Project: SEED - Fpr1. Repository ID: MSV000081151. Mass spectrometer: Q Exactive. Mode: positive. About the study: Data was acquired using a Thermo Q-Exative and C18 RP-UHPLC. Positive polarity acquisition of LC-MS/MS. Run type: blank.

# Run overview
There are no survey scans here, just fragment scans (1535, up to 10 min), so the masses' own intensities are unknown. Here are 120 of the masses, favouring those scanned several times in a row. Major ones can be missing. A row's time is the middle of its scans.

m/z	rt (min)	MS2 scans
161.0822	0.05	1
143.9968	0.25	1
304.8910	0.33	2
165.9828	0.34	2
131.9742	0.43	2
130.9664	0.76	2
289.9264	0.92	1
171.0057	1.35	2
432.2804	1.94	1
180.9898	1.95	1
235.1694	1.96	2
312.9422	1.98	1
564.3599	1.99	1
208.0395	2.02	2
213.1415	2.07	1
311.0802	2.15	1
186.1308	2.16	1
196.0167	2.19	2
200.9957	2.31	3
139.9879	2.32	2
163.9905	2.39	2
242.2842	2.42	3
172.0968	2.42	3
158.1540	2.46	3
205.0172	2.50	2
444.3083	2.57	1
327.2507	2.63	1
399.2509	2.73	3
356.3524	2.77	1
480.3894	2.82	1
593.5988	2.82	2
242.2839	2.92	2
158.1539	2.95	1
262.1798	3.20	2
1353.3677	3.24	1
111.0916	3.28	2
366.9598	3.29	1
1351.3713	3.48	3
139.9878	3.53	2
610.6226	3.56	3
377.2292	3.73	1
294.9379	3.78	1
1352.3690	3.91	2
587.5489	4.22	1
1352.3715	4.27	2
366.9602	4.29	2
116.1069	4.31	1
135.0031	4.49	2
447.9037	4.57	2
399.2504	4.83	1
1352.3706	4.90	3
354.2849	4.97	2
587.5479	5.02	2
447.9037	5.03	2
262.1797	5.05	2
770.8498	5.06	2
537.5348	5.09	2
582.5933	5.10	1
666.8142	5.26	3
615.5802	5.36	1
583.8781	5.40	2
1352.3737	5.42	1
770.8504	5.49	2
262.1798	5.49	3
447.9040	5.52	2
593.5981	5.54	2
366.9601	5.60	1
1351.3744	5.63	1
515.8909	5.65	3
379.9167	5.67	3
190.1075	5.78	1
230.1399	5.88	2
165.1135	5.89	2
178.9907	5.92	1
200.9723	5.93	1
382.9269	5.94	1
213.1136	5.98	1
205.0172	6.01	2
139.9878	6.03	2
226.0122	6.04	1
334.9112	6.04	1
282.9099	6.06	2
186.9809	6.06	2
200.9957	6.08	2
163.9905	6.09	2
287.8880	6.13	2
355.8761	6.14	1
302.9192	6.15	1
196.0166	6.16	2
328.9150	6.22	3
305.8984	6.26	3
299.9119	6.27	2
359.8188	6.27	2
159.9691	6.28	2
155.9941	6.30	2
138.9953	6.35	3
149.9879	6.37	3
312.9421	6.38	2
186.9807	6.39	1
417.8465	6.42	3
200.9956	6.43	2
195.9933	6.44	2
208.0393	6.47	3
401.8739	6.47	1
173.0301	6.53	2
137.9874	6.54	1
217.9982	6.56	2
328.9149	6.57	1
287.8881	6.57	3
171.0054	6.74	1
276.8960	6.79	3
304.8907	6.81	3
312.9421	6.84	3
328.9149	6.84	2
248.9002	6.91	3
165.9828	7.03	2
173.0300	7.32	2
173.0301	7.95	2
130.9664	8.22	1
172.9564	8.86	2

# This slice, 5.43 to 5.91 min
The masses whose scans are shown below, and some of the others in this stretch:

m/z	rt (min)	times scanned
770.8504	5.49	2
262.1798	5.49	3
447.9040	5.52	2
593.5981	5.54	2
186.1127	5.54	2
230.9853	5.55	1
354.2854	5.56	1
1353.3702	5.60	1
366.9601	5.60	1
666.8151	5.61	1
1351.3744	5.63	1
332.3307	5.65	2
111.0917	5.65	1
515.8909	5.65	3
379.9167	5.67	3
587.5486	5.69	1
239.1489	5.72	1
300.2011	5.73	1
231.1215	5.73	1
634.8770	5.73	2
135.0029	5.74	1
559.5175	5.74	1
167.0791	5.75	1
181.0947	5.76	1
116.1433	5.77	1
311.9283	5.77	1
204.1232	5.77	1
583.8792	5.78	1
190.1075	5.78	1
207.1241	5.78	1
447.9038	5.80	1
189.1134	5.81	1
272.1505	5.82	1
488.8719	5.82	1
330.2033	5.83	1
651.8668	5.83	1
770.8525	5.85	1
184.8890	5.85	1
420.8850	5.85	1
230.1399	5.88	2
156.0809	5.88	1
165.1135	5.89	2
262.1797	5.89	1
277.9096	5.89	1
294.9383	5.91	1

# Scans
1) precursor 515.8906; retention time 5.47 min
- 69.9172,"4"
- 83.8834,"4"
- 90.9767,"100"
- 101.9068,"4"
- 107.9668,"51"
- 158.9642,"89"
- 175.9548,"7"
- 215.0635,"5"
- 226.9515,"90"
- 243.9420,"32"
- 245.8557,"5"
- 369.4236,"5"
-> Reads as inorganic or metal-containing ion. (p = 0.80)

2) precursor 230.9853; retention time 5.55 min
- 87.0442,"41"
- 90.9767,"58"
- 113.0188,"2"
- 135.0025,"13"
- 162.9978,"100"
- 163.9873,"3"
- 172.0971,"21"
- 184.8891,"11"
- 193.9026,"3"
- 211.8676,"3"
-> No annotation.

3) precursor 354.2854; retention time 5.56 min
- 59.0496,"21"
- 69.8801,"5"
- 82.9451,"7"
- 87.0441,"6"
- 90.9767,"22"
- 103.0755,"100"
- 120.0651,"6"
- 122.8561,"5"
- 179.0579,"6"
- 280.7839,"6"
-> Tentatively CCCCOCCOCCOCOCCOCCOCCCC (C17H36O6, [M+NH4]+). (p = 0.58).
Chance of each structure for C17H36O6 [M+NH4]+:
CCCCOCCOCCOCOCCOCCOCCCC 0.58
not listed 0.42
Fragment ions:
59.0496 C3H7O+
87.0441 C4H7O2+
103.0755 C5H11O2+

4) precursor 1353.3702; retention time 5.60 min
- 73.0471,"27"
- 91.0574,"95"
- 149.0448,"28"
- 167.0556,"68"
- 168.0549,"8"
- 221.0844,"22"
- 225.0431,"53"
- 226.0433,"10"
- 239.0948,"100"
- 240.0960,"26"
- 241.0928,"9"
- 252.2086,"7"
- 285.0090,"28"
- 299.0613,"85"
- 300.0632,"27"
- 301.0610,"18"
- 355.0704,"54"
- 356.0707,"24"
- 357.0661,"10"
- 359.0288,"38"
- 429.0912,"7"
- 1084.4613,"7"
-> Reads as siloxane background ion. (p = 0.95)

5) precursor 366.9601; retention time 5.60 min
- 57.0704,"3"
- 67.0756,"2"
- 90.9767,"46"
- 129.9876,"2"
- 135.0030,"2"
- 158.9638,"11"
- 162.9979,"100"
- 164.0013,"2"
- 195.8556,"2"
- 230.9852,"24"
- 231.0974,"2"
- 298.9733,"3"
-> Reads as inorganic or metal-containing ion. (p = 0.80)

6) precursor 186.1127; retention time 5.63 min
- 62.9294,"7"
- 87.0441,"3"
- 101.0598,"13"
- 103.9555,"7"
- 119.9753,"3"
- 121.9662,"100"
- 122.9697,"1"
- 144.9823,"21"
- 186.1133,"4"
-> Best ion formula, uncertain: C9H16NO3+. The call may need more than this one scan. Some main peaks are unassigned, so the spectrum may be mixed.

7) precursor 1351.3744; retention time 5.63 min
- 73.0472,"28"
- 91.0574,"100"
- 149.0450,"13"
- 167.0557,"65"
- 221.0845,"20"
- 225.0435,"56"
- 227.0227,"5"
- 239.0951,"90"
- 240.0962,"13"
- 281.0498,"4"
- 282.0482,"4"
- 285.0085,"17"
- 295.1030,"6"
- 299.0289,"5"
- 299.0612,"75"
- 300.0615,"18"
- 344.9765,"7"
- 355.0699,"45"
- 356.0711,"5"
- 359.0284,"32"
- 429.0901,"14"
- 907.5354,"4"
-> Reads as siloxane background ion. (p = 0.95)

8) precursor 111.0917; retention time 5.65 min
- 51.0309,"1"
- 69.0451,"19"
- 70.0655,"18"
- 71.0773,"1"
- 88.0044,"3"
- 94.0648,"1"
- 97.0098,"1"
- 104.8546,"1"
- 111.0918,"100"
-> The ion is C6H11N2+. (p = 0.99).
Fragment ions:
69.0451 C3H5N2+ (loss of C3H6)
70.0655 C4H8N+ (loss of C2H3N)
111.0918 C6H11N2+ precursor

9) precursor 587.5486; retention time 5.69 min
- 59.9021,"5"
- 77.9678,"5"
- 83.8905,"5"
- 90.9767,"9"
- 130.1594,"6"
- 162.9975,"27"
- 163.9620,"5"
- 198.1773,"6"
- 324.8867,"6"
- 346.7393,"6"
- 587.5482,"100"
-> Reads as inorganic or metal-containing ion. (p = 0.65)

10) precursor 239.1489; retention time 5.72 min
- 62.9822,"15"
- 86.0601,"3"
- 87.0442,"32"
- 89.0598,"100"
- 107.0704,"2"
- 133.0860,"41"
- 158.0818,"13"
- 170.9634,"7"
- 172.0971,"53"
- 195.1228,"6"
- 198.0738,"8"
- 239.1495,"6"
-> Tentatively pentaethylene glycol, OCCOCCOCCOCCOCCO (C10H22O6, [M+H]+). (p = 0.57).
Chance of each structure for C10H22O6 [M+H]+:
pentaethylene glycol, OCCOCCOCCOCCOCCO 0.57
2-[2-[1-[2-(2-hydroxyethoxy)ethoxy]ethoxy]ethoxy]ethanol, CC(OCCOCCO)OCCOCCO 0.03
not listed 0.40
Fragment ions:
87.0442 C4H7O2+
89.0598 C4H9O2+ (loss of C6H14O4)
133.0860 C6H13O3+ (loss of C4H10O3)
195.1228 C8H19O5+ (loss of C2H4O)
239.1495 C10H23O6+ precursor

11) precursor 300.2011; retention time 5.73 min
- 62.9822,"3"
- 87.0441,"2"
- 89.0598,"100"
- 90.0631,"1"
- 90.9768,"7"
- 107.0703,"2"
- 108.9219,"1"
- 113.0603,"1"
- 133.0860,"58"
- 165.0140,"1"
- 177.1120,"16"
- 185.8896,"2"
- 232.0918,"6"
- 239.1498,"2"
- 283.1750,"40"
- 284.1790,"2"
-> Hexaethylene glycol, OCCOCCOCCOCCOCCOCCO or a close isomer (C12H26O7, [M+NH4]+). (p = 0.93).
Chance of each structure for C12H26O7 [M+NH4]+:
Hexaethylene glycol, OCCOCCOCCOCCOCCOCCO 0.47
not listed 0.53
Fragment ions:
89.0598 C4H9O2+
133.0860 C6H13O3+
283.1750 C12H27O7+ (loss of NH3)

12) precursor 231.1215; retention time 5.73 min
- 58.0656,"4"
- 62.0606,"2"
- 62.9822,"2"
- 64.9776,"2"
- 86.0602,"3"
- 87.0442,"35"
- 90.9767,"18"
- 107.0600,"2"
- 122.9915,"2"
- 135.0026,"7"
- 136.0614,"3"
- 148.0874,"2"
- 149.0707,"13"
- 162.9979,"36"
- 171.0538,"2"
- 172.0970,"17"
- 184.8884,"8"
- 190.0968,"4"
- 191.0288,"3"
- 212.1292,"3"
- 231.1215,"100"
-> Unassigned.

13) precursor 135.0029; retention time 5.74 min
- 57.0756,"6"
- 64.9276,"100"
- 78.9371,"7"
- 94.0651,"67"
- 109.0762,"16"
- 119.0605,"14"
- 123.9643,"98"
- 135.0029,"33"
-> Unassigned.

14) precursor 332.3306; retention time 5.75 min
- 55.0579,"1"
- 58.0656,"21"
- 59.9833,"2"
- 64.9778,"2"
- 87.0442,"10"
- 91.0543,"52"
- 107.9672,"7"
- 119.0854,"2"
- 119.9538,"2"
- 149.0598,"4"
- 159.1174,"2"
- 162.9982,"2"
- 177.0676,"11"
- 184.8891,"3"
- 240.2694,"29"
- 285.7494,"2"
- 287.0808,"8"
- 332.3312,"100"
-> Unassigned.

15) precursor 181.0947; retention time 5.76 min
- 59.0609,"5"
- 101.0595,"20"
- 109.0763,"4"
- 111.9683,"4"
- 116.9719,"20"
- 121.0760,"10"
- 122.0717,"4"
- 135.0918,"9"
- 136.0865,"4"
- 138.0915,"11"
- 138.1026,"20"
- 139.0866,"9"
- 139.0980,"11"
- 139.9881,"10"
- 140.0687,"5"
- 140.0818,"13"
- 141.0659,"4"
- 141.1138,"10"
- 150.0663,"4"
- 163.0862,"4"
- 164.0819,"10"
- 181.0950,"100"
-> Best ion formula, uncertain: C7H14N2NaO2+. The call may need more than this one scan.

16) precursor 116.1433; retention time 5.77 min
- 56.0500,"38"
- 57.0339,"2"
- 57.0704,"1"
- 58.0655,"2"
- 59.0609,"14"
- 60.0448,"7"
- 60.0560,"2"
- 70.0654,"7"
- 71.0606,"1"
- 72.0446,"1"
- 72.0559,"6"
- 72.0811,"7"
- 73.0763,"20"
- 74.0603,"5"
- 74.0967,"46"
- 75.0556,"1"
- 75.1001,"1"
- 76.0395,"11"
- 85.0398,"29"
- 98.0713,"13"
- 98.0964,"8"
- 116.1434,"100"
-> Likely formula C7H17N ([M+H]+, ion C7H18N+).

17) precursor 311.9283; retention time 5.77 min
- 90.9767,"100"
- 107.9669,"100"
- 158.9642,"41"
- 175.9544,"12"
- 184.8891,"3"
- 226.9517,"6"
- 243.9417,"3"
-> Reads as inorganic or metal-containing ion. (p = 0.80)

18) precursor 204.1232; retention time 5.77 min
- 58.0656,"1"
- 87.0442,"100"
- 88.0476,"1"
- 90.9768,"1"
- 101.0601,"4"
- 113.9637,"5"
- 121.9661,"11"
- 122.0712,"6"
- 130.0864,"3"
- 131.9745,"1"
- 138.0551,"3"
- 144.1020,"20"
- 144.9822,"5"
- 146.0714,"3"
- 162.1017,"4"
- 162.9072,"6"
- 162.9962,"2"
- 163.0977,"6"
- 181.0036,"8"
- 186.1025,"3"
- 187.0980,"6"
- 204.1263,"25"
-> Best ion formula, uncertain: C9H18NO4+. The call may need more than this one scan. (p = 0.68).
Fragment ions:
87.0442 C4H7O2+ (loss of C5H11NO2)
101.0601 C5H9O2+ (loss of C4H9NO2)
144.1020 C7H14NO2+ (loss of C2H4O2)

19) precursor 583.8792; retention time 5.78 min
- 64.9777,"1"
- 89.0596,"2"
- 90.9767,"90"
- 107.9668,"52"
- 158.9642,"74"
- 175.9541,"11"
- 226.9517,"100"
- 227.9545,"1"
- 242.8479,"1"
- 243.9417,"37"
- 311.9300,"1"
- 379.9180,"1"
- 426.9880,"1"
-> Reads as inorganic or metal-containing ion. (p = 0.80)

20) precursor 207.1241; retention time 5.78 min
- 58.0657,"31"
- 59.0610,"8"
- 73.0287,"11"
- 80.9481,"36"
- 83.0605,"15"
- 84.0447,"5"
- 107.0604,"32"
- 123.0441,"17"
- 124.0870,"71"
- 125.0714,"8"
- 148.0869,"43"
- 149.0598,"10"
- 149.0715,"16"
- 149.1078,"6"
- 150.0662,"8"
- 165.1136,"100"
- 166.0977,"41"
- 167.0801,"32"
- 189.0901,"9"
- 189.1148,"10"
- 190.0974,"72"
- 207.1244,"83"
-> The ion is C10H15N4O+. (p = 1.00).
Fragment ions:
58.0657 C3H8N+ (loss of C7H7N3O)
59.0610 C2H7N2+ (loss of C8H8N2O)
83.0605 C4H7N2+ (loss of C6H8N2O)
84.0447 C4H6NO+ (loss of C6H9N3)
107.0604 C6H7N2+ (loss of C4H8N2O)
124.0870 C6H10N3+ (loss of C4H5NO)
125.0714 C6H9N2O+ (loss of C4H6N2)
148.0869 C8H10N3+ (loss of C2H5NO)
149.0715 C8H9N2O+ (loss of C2H6N2)
149.1078 C9H13N2+ (loss of CH2N2O)
150.0662 C7H8N3O+ (loss of C3H7N)
165.1136 C8H13N4+ (loss of C2H2O)
166.0977 C8H12N3O+ (loss of C2H3N)
190.0974 C10H12N3O+ (loss of NH3)
207.1244 C10H15N4O+ precursor

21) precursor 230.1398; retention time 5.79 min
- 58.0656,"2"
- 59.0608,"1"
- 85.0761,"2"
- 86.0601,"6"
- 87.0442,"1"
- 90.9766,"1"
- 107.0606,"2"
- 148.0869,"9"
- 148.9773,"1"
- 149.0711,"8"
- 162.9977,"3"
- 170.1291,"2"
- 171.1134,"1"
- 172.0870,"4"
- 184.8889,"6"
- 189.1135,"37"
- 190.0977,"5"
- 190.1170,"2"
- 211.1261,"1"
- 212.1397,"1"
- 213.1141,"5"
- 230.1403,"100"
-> The ion is C12H16N5+. (p = 0.94).
Fragment ions:
58.0656 C3H8N+ (loss of C9H8N4)
85.0761 C4H9N2+ (loss of C8H7N3)
107.0606 C6H7N2+ (loss of C6H9N3)
148.0869 C8H10N3+ (loss of C4H6N2)
172.0870 C10H10N3+ (loss of C2H6N2)
189.1135 C10H13N4+ (loss of C2H3N)
213.1141 C12H13N4+ (loss of NH3)
230.1403 C12H16N5+ precursor

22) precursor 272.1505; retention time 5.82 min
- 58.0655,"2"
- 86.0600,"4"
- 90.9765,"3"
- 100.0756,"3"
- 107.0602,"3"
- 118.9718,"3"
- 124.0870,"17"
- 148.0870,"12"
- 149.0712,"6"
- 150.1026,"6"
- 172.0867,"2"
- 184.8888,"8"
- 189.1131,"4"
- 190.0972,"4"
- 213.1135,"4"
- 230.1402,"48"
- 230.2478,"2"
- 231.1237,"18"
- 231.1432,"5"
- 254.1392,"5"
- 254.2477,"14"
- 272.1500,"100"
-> Formula only (level 4): C14H17N5O, [M+H]+.
Fragment ions:
86.0600 C4H8NO+ (loss of C10H10N4)
100.0756 C5H10NO+ (loss of C9H8N4)
107.0602 C6H7N2+ (loss of C8H11N3O)
124.0870 C6H10N3+ (loss of C8H8N2O)
148.0870 C8H10N3+ (loss of C6H8N2O)
149.0712 C8H9N2O+ (loss of C6H9N3)
150.1026 C8H12N3+ (loss of C6H6N2O)
189.1131 C10H13N4+ (loss of C4H5NO)
190.0972 C10H12N3O+ (loss of C4H6N2)
213.1135 C12H13N4+ (loss of C2H5NO)
230.1402 C12H16N5+ (loss of C2H2O)
231.1237 C12H15N4O+ (loss of C2H3N)
254.1392 C14H16N5+ (loss of H2O)
272.1500 C14H18N5O+ precursor

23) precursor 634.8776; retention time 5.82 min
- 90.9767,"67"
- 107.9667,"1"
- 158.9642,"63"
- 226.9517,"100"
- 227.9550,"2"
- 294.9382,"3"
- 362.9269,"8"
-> Reads as salt cluster ion. (p = 0.80)

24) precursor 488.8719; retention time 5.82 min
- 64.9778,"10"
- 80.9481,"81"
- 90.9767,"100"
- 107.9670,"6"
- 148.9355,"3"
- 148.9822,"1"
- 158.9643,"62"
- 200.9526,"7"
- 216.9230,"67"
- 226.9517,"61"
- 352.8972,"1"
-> Reads as inorganic or metal-containing ion. (p = 0.80)

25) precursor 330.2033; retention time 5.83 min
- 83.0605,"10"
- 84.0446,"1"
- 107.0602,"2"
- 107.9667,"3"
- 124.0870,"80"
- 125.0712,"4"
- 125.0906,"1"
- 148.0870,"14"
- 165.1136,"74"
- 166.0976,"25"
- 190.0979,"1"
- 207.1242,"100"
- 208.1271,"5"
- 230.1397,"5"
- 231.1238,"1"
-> Not annotated.

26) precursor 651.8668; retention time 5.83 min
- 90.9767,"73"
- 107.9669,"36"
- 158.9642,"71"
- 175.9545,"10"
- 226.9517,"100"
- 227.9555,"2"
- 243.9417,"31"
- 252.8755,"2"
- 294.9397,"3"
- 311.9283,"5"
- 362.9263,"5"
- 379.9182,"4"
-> Reads as inorganic or metal-containing ion. (p = 0.80)

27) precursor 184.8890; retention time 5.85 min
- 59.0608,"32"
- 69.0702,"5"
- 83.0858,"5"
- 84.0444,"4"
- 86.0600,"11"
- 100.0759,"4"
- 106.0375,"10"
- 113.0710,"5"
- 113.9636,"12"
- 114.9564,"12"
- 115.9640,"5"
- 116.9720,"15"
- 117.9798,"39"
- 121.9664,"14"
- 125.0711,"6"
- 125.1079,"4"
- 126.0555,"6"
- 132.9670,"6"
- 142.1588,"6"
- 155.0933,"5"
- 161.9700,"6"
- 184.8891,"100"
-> Not annotated.

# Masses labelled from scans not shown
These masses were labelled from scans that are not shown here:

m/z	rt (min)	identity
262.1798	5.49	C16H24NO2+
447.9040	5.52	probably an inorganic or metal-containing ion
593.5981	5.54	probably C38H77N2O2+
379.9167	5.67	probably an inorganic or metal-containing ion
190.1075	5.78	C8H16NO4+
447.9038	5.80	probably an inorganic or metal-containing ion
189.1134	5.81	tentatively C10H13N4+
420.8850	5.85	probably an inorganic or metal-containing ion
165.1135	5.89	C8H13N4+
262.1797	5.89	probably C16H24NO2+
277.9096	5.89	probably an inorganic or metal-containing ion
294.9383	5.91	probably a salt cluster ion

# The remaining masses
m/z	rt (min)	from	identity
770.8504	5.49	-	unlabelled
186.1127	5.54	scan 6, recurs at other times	tentatively C9H16NO3+ (the spectrum may be mixed) (perhaps background, or a peak's tail)
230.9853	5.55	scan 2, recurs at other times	unlabelled (perhaps background, or a peak's tail)
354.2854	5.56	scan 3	tentatively CCCCOCCOCCOCOCCOCCOCCCC, C17H36O6 [M+NH4]+, usually a lab contaminant
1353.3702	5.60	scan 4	probably a siloxane background ion
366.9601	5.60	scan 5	probably an inorganic or metal-containing ion
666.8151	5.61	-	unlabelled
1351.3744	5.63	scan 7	probably a siloxane background ion
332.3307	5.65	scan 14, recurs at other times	unlabelled (perhaps background, or a peak's tail)
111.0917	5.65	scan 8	C6H11N2+
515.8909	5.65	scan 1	probably an inorganic or metal-containing ion
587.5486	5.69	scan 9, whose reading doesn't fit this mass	unlabelled
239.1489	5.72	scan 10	tentatively pentaethylene glycol, C10H22O6 [M+H]+, usually a lab contaminant
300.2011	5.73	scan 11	Hexaethylene glycol or an isomer, C12H26O7 [M+NH4]+, usually a lab contaminant
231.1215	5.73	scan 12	unlabelled
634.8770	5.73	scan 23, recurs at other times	probably a salt cluster ion (perhaps background, or a peak's tail)
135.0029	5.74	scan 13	unlabelled
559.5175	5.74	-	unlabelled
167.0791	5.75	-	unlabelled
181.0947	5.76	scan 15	tentatively C7H14N2NaO2+
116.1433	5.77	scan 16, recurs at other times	probably C7H17N [M+H]+ (perhaps background, or a peak's tail)
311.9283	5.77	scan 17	probably an inorganic or metal-containing ion
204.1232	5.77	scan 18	tentatively C9H18NO4+
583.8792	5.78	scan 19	probably an inorganic or metal-containing ion
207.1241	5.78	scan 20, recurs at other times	C10H15N4O+ (perhaps background, or a peak's tail)
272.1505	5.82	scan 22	probably C14H17N5O [M+H]+
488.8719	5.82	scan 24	probably an inorganic or metal-containing ion
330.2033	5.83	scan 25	unlabelled
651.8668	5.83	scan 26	probably an inorganic or metal-containing ion
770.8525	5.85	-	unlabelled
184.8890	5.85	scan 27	unlabelled
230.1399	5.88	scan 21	C12H16N5+
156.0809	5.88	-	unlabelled